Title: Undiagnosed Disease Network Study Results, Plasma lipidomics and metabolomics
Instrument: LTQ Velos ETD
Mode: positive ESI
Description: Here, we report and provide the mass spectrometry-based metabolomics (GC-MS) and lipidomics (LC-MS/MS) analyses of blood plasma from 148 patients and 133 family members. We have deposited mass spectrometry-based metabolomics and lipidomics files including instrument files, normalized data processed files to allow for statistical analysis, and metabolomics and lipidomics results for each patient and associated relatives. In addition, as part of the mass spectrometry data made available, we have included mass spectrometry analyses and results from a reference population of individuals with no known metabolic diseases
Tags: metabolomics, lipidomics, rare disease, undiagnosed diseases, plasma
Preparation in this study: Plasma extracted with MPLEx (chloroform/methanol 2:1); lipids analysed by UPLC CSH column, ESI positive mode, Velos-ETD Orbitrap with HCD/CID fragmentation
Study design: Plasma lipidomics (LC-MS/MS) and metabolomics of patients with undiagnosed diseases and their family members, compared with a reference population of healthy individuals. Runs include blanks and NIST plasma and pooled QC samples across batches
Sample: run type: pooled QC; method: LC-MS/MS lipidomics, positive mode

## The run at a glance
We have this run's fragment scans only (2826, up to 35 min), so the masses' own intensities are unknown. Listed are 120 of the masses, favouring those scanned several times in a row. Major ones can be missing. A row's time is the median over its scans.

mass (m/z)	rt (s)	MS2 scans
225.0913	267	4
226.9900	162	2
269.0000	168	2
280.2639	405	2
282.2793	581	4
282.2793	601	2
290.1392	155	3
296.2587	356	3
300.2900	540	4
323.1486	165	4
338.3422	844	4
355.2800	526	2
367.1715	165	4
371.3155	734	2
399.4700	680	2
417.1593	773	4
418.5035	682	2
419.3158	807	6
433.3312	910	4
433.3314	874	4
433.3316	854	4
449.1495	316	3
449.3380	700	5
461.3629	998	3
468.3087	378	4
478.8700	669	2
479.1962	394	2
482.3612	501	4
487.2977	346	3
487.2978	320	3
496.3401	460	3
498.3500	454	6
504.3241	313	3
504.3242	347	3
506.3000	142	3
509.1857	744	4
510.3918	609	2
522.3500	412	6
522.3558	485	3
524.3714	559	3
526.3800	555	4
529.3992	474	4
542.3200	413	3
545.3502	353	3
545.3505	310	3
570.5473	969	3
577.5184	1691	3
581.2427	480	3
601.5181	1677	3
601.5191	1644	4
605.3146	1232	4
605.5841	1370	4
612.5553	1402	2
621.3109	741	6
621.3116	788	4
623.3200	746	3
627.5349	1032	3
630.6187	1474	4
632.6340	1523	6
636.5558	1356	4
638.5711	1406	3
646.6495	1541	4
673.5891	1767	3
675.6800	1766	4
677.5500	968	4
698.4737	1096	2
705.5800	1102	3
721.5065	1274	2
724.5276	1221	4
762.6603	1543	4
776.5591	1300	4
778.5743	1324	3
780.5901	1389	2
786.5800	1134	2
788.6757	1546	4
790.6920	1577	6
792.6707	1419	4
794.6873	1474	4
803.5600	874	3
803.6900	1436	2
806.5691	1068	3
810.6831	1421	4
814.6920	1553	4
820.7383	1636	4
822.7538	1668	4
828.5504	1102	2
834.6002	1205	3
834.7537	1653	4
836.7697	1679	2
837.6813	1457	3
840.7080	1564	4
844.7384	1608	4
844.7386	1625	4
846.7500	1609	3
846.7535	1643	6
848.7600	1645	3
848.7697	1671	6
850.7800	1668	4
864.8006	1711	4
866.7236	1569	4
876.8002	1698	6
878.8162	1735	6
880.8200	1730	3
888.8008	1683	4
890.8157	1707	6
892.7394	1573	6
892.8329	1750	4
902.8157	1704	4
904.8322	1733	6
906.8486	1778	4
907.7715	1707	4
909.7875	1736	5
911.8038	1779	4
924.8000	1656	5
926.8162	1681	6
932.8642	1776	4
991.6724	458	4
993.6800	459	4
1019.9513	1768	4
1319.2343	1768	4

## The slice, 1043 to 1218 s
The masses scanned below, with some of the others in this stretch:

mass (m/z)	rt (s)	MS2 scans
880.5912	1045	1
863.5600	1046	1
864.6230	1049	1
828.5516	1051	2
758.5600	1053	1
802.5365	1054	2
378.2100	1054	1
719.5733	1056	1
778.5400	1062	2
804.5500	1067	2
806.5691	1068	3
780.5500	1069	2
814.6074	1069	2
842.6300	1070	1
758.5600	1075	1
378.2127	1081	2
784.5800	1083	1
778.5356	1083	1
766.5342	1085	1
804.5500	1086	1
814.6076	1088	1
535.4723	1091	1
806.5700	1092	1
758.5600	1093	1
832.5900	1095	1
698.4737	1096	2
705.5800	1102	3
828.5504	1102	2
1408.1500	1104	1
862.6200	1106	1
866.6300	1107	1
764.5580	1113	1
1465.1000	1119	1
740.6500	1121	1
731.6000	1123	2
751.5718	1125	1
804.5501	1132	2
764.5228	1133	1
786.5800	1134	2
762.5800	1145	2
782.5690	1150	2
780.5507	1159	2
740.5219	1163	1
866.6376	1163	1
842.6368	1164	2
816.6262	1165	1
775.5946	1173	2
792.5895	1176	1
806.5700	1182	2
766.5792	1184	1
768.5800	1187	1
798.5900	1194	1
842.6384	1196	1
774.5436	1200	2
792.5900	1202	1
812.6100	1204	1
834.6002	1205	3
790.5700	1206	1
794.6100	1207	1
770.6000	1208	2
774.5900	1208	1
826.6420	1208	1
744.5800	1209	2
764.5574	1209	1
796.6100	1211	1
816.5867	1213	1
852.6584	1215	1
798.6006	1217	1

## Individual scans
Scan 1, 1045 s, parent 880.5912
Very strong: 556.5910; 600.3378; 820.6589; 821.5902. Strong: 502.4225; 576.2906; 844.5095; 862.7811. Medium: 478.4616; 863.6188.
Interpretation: Ion formula probably C45H87NO13P+. This scan alone may not settle the call.

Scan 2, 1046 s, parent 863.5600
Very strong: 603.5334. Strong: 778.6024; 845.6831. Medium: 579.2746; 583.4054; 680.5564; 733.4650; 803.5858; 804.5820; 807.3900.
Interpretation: Ion formula probably C45H84O13P+. This scan alone may not settle the call.
Fragment ions:
m/z 603.5334 C39H71O4+
m/z 680.5564 C41H76O7+•
m/z 733.4650 C38H70O11P+

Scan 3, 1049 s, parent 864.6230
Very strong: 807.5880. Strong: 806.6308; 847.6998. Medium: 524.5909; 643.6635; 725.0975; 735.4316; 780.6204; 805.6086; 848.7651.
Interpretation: Ion formula probably C46H90NO11S+. This scan alone may not settle the call.

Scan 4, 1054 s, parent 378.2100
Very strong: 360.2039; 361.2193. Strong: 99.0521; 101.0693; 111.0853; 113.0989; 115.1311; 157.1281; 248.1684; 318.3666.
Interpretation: Unknown.

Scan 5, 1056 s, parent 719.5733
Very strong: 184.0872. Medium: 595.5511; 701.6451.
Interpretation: Ion formula probably C39H80N2O7P+. This scan alone may not settle the call.

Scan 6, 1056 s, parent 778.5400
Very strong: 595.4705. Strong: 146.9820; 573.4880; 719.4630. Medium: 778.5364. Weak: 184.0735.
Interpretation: Ion formula probably C42H78NNaO8P+. Class: Glycerophospholipids.
Fragment ions:
m/z 146.9820 C2H5NaO4P+
m/z 719.4630 C39H69NaO8P+ (loss of C3H9N)
m/z 778.5364 C42H78NNaO8P+ precursor

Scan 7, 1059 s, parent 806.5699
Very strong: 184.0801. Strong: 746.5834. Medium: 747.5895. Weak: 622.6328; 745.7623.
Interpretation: Ion formula probably C46H81NO8P+. This scan alone may not settle the call.

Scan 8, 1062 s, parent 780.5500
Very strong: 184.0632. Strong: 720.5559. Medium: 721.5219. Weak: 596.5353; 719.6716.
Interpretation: Ion formula probably C44H79NO8P+. This scan alone may not settle the call.

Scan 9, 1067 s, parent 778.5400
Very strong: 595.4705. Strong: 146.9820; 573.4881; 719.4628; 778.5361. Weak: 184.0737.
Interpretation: Ion formula probably C42H78NNaO8P+. Class: Glycerophospholipids.
Fragment ions:
m/z 146.9820 C2H5NaO4P+
m/z 573.4881 C37H65O4+
m/z 719.4628 C39H69NaO8P+ (loss of C3H9N)
m/z 778.5361 C42H78NNaO8P+ precursor

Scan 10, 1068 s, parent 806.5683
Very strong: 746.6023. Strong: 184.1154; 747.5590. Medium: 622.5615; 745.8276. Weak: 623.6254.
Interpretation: Ion formula probably C46H81NO8P+. Much of the strong signal is not assigned to this ion.

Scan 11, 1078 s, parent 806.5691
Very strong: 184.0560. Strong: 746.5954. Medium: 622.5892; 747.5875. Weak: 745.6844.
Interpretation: Ion formula probably C46H81NO8P+.

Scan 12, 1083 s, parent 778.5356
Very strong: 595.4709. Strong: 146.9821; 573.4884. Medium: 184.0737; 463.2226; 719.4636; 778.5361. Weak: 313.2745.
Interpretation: Ion formula probably C42H78NNaO8P+.
Fragment ions:
m/z 146.9821 C2H5NaO4P+
m/z 463.2226 C23H37NaO6P+
m/z 573.4884 C37H65O4+
m/z 719.4636 C39H69NaO8P+ (loss of C3H9N)
m/z 778.5361 C42H78NNaO8P+ precursor

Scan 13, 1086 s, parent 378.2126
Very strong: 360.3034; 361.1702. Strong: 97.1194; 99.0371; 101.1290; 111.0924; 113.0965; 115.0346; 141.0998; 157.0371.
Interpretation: Fragments with one fitting formula: 113.0965 C7H13O+, 111.0924 C6H11N2+.

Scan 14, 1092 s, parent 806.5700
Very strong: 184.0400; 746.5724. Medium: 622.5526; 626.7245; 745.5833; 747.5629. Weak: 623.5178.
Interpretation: Ion C46H81NO8P+, likely [M+H]+ of C46H80NO8P; structure open.
Fragment ions:
m/z 184.0400 C11H6NO2+

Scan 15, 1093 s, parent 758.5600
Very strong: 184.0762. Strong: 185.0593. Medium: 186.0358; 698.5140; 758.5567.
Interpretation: Tentative formulas, best first: C42H82NO6P2+, score 0.25.

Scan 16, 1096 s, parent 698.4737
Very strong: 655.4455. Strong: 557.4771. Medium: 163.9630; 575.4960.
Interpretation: Ion formula C36H70NNaO8P+; adduct and structure open. This scan alone may not settle the call. Much of the strong signal is not assigned to this ion.

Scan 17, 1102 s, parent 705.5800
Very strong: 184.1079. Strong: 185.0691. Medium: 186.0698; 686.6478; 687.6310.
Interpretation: Ion formula probably C40H82O7P+. This scan alone may not settle the call.

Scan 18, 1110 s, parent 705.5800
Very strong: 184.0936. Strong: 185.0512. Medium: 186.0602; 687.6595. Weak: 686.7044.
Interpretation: Ion formula probably C40H82O7P+. This scan alone may not settle the call. Much of the strong signal is not assigned to this ion.

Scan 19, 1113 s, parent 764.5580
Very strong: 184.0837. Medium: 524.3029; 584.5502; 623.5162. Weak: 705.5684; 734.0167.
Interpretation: Ion formula probably C44H79NO7P+. Much of the strong signal is not assigned to this ion.

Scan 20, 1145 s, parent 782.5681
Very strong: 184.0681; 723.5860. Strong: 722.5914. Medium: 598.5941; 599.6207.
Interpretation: Ion formula probably C44H81NO8P+. Much of the strong signal is not assigned to this ion.

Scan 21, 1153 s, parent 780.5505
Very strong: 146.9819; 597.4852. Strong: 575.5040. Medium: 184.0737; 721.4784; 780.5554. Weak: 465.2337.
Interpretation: Ion C42H80NNaO8P+, likely [M+Na]+ of C42H80NO8P; structure open. Class: Glycerophospholipids.
Fragment ions:
m/z 146.9819 C2H5NaO4P+
m/z 575.5040 C37H67O4+
m/z 721.4784 C39H71NaO8P+ (loss of C3H9N)
m/z 780.5554 C42H80NNaO8P+ precursor

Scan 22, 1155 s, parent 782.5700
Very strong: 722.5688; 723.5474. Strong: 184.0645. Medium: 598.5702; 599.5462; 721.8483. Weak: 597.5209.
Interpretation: Ion formula probably C44H81NO8P+.

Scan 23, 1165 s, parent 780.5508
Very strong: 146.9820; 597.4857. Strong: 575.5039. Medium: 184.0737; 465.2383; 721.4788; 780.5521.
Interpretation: Ion C42H80NNaO8P+, likely [M+Na]+ of C42H80NO8P; structure open.
Fragment ions:
m/z 146.9820 C2H5NaO4P+
m/z 465.2383 C23H39NaO6P+
m/z 575.5039 C37H67O4+
m/z 721.4788 C39H71NaO8P+ (loss of C3H9N)
m/z 780.5521 C42H80NNaO8P+ precursor

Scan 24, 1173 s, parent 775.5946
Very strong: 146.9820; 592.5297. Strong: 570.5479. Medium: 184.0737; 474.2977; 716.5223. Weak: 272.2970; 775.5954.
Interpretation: Ion formula probably C42H84N2O8P+. This scan alone may not settle the call.
Fragment ions:
m/z 184.0737 C5H15NO4P+
m/z 474.2977 C24H45NO6P+
m/z 592.5297 C37H70NO4+
m/z 716.5223 C39H75NO8P+ (loss of C3H9N)
m/z 775.5954 C42H84N2O8P+ precursor

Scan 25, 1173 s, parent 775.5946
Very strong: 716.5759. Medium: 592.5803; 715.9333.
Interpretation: Ion formula probably C42H84N2O8P+. This scan alone may not settle the call.

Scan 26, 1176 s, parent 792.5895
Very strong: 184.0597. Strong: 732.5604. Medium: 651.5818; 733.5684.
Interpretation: Ion formula probably C46H83NO7P+.
Fragment ions:
m/z 184.0597 C8H10NO4+
m/z 651.5818 C41H80O3P+

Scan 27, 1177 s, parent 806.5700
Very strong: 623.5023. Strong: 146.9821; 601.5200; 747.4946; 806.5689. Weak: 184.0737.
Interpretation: Likely the lipid PC 36:3 (C44H82NO8P, [M+Na]+).
Fragment ions:
m/z 146.9821 C2H5NaO4P+
m/z 601.5200 C39H69O4+
m/z 747.4946 C41H73NaO8P+ (loss of C3H9N)
m/z 806.5689 C44H82NNaO8P+ precursor

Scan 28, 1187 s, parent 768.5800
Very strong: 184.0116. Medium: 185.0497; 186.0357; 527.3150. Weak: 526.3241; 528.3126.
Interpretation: Ion formula probably C44H81NO7P+. What was isolated is the M+2 isotope of that ion.

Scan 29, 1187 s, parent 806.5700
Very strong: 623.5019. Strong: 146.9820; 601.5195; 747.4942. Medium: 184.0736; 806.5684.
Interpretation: Likely the lipid PC 36:3 (C44H82NO8P, [M+Na]+).
Fragment ions:
m/z 146.9820 C2H5NaO4P+
m/z 747.4942 C41H73NaO8P+ (loss of C3H9N)
m/z 806.5684 C44H82NNaO8P+ precursor

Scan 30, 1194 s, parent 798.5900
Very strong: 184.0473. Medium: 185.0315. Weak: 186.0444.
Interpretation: Ion formula probably C45H83NO8P+. What was isolated is the M+2 isotope of that ion.

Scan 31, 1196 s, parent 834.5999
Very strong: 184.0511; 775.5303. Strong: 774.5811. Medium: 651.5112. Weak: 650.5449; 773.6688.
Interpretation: Ion C48H85NO8P+, likely [M+H]+ of C48H84NO8P; structure open. This scan alone may not settle the call.
Fragment ions:
m/z 184.0511 C12H8O2+•
m/z 774.5811 C46H81NO6P+ (loss of C2H4O2)
m/z 775.5303 C45H76O8P+ (loss of C3H9N)

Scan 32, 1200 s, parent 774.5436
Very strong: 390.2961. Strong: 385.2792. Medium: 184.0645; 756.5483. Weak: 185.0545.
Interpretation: Ion formula probably C45H77NO7P+. This scan alone may not settle the call.

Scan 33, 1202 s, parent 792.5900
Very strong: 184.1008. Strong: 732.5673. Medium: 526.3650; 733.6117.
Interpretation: Likely the lipid PC O-38:6 (C46H82NO7P, [M+H]+). This scan alone may not settle the call.
Fragment ions:
m/z 526.3650 C29H53NO5P+
m/z 732.5673 C44H79NO5P+ (loss of C2H4O2)

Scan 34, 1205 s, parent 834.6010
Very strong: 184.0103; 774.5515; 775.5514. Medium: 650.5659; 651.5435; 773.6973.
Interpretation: Ion formula C48H85NO8P+; adduct and structure open. This scan alone may not settle the call.

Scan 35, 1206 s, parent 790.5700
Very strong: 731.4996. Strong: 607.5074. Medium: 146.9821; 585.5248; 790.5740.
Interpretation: Ion C44H82NNaO7P+, likely [M+Na]+ of C44H82NO7P; structure open.
Fragment ions:
m/z 146.9821 C2H5NaO4P+
m/z 585.5248 C39H69O3+
m/z 731.4996 C41H73NaO7P+ (loss of C3H9N)
m/z 790.5740 C44H82NNaO7P+ precursor

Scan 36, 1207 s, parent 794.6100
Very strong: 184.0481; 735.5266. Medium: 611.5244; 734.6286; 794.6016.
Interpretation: Ion formula probably C46H85NO7P+. This scan alone may not settle the call.

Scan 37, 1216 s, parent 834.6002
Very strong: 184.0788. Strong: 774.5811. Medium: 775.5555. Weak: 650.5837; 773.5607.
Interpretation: Ion formula probably C48H85NO8P+. Much of the strong signal is not assigned to this ion.

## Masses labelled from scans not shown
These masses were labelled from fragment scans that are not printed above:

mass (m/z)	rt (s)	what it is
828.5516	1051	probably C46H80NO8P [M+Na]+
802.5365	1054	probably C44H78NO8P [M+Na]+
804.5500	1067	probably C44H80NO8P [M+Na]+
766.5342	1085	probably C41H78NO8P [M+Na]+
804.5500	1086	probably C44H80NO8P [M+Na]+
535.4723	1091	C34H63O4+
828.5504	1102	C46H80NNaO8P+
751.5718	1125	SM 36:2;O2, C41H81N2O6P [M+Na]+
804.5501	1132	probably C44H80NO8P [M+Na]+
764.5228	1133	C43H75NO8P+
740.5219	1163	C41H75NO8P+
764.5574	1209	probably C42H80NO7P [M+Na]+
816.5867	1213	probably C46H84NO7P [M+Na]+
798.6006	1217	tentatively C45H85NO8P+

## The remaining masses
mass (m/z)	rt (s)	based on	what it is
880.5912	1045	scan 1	tentatively C45H87NO13P+
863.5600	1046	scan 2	tentatively C45H84O13P+
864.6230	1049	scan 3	tentatively C46H90NO11S+
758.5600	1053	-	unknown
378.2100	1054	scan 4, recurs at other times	unknown (perhaps background, or a peak's tail)
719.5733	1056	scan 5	tentatively C39H80N2O7P+
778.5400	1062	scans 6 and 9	tentatively C42H78NNaO8P+
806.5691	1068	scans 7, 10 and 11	tentatively C46H81NO8P+
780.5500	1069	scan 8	tentatively C44H79NO8P+
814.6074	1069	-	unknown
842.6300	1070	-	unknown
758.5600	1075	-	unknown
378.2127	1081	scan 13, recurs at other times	unknown (perhaps background, or a peak's tail)
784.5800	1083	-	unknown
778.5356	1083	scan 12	tentatively C42H78NNaO8P+
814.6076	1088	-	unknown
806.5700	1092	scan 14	probably C46H80NO8P [M+H]+
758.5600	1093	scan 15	unknown
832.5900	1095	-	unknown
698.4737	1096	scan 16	probably C36H70NNaO8P+ (the spectrum may be mixed)
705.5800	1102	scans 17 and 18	tentatively C40H82O7P+
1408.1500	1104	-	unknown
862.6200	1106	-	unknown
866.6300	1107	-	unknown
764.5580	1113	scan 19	tentatively C44H79NO7P+ (the spectrum may be mixed)
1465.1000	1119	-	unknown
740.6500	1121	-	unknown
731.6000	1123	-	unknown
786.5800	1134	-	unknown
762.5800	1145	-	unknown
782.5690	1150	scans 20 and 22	tentatively C44H81NO8P+ (the spectrum may be mixed)
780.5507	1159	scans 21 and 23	probably C42H80NO8P [M+Na]+
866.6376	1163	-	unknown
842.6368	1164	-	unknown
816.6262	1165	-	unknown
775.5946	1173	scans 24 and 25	tentatively C42H84N2O8P+
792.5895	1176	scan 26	tentatively C46H83NO7P+
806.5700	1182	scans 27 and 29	likely PC 36:3, C44H82NO8P [M+Na]+
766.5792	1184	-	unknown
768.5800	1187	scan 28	perhaps an isotope peak of C44H81NO7P+
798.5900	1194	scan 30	perhaps an isotope peak of C45H83NO8P+
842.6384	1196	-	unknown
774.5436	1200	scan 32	tentatively C45H77NO7P+
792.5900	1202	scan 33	likely PC O-38:6, C46H82NO7P [M+H]+
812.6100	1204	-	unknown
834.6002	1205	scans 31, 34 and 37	probably C48H84NO8P [M+H]+
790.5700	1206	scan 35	probably C44H82NO7P [M+Na]+
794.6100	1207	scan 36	tentatively C46H85NO7P+
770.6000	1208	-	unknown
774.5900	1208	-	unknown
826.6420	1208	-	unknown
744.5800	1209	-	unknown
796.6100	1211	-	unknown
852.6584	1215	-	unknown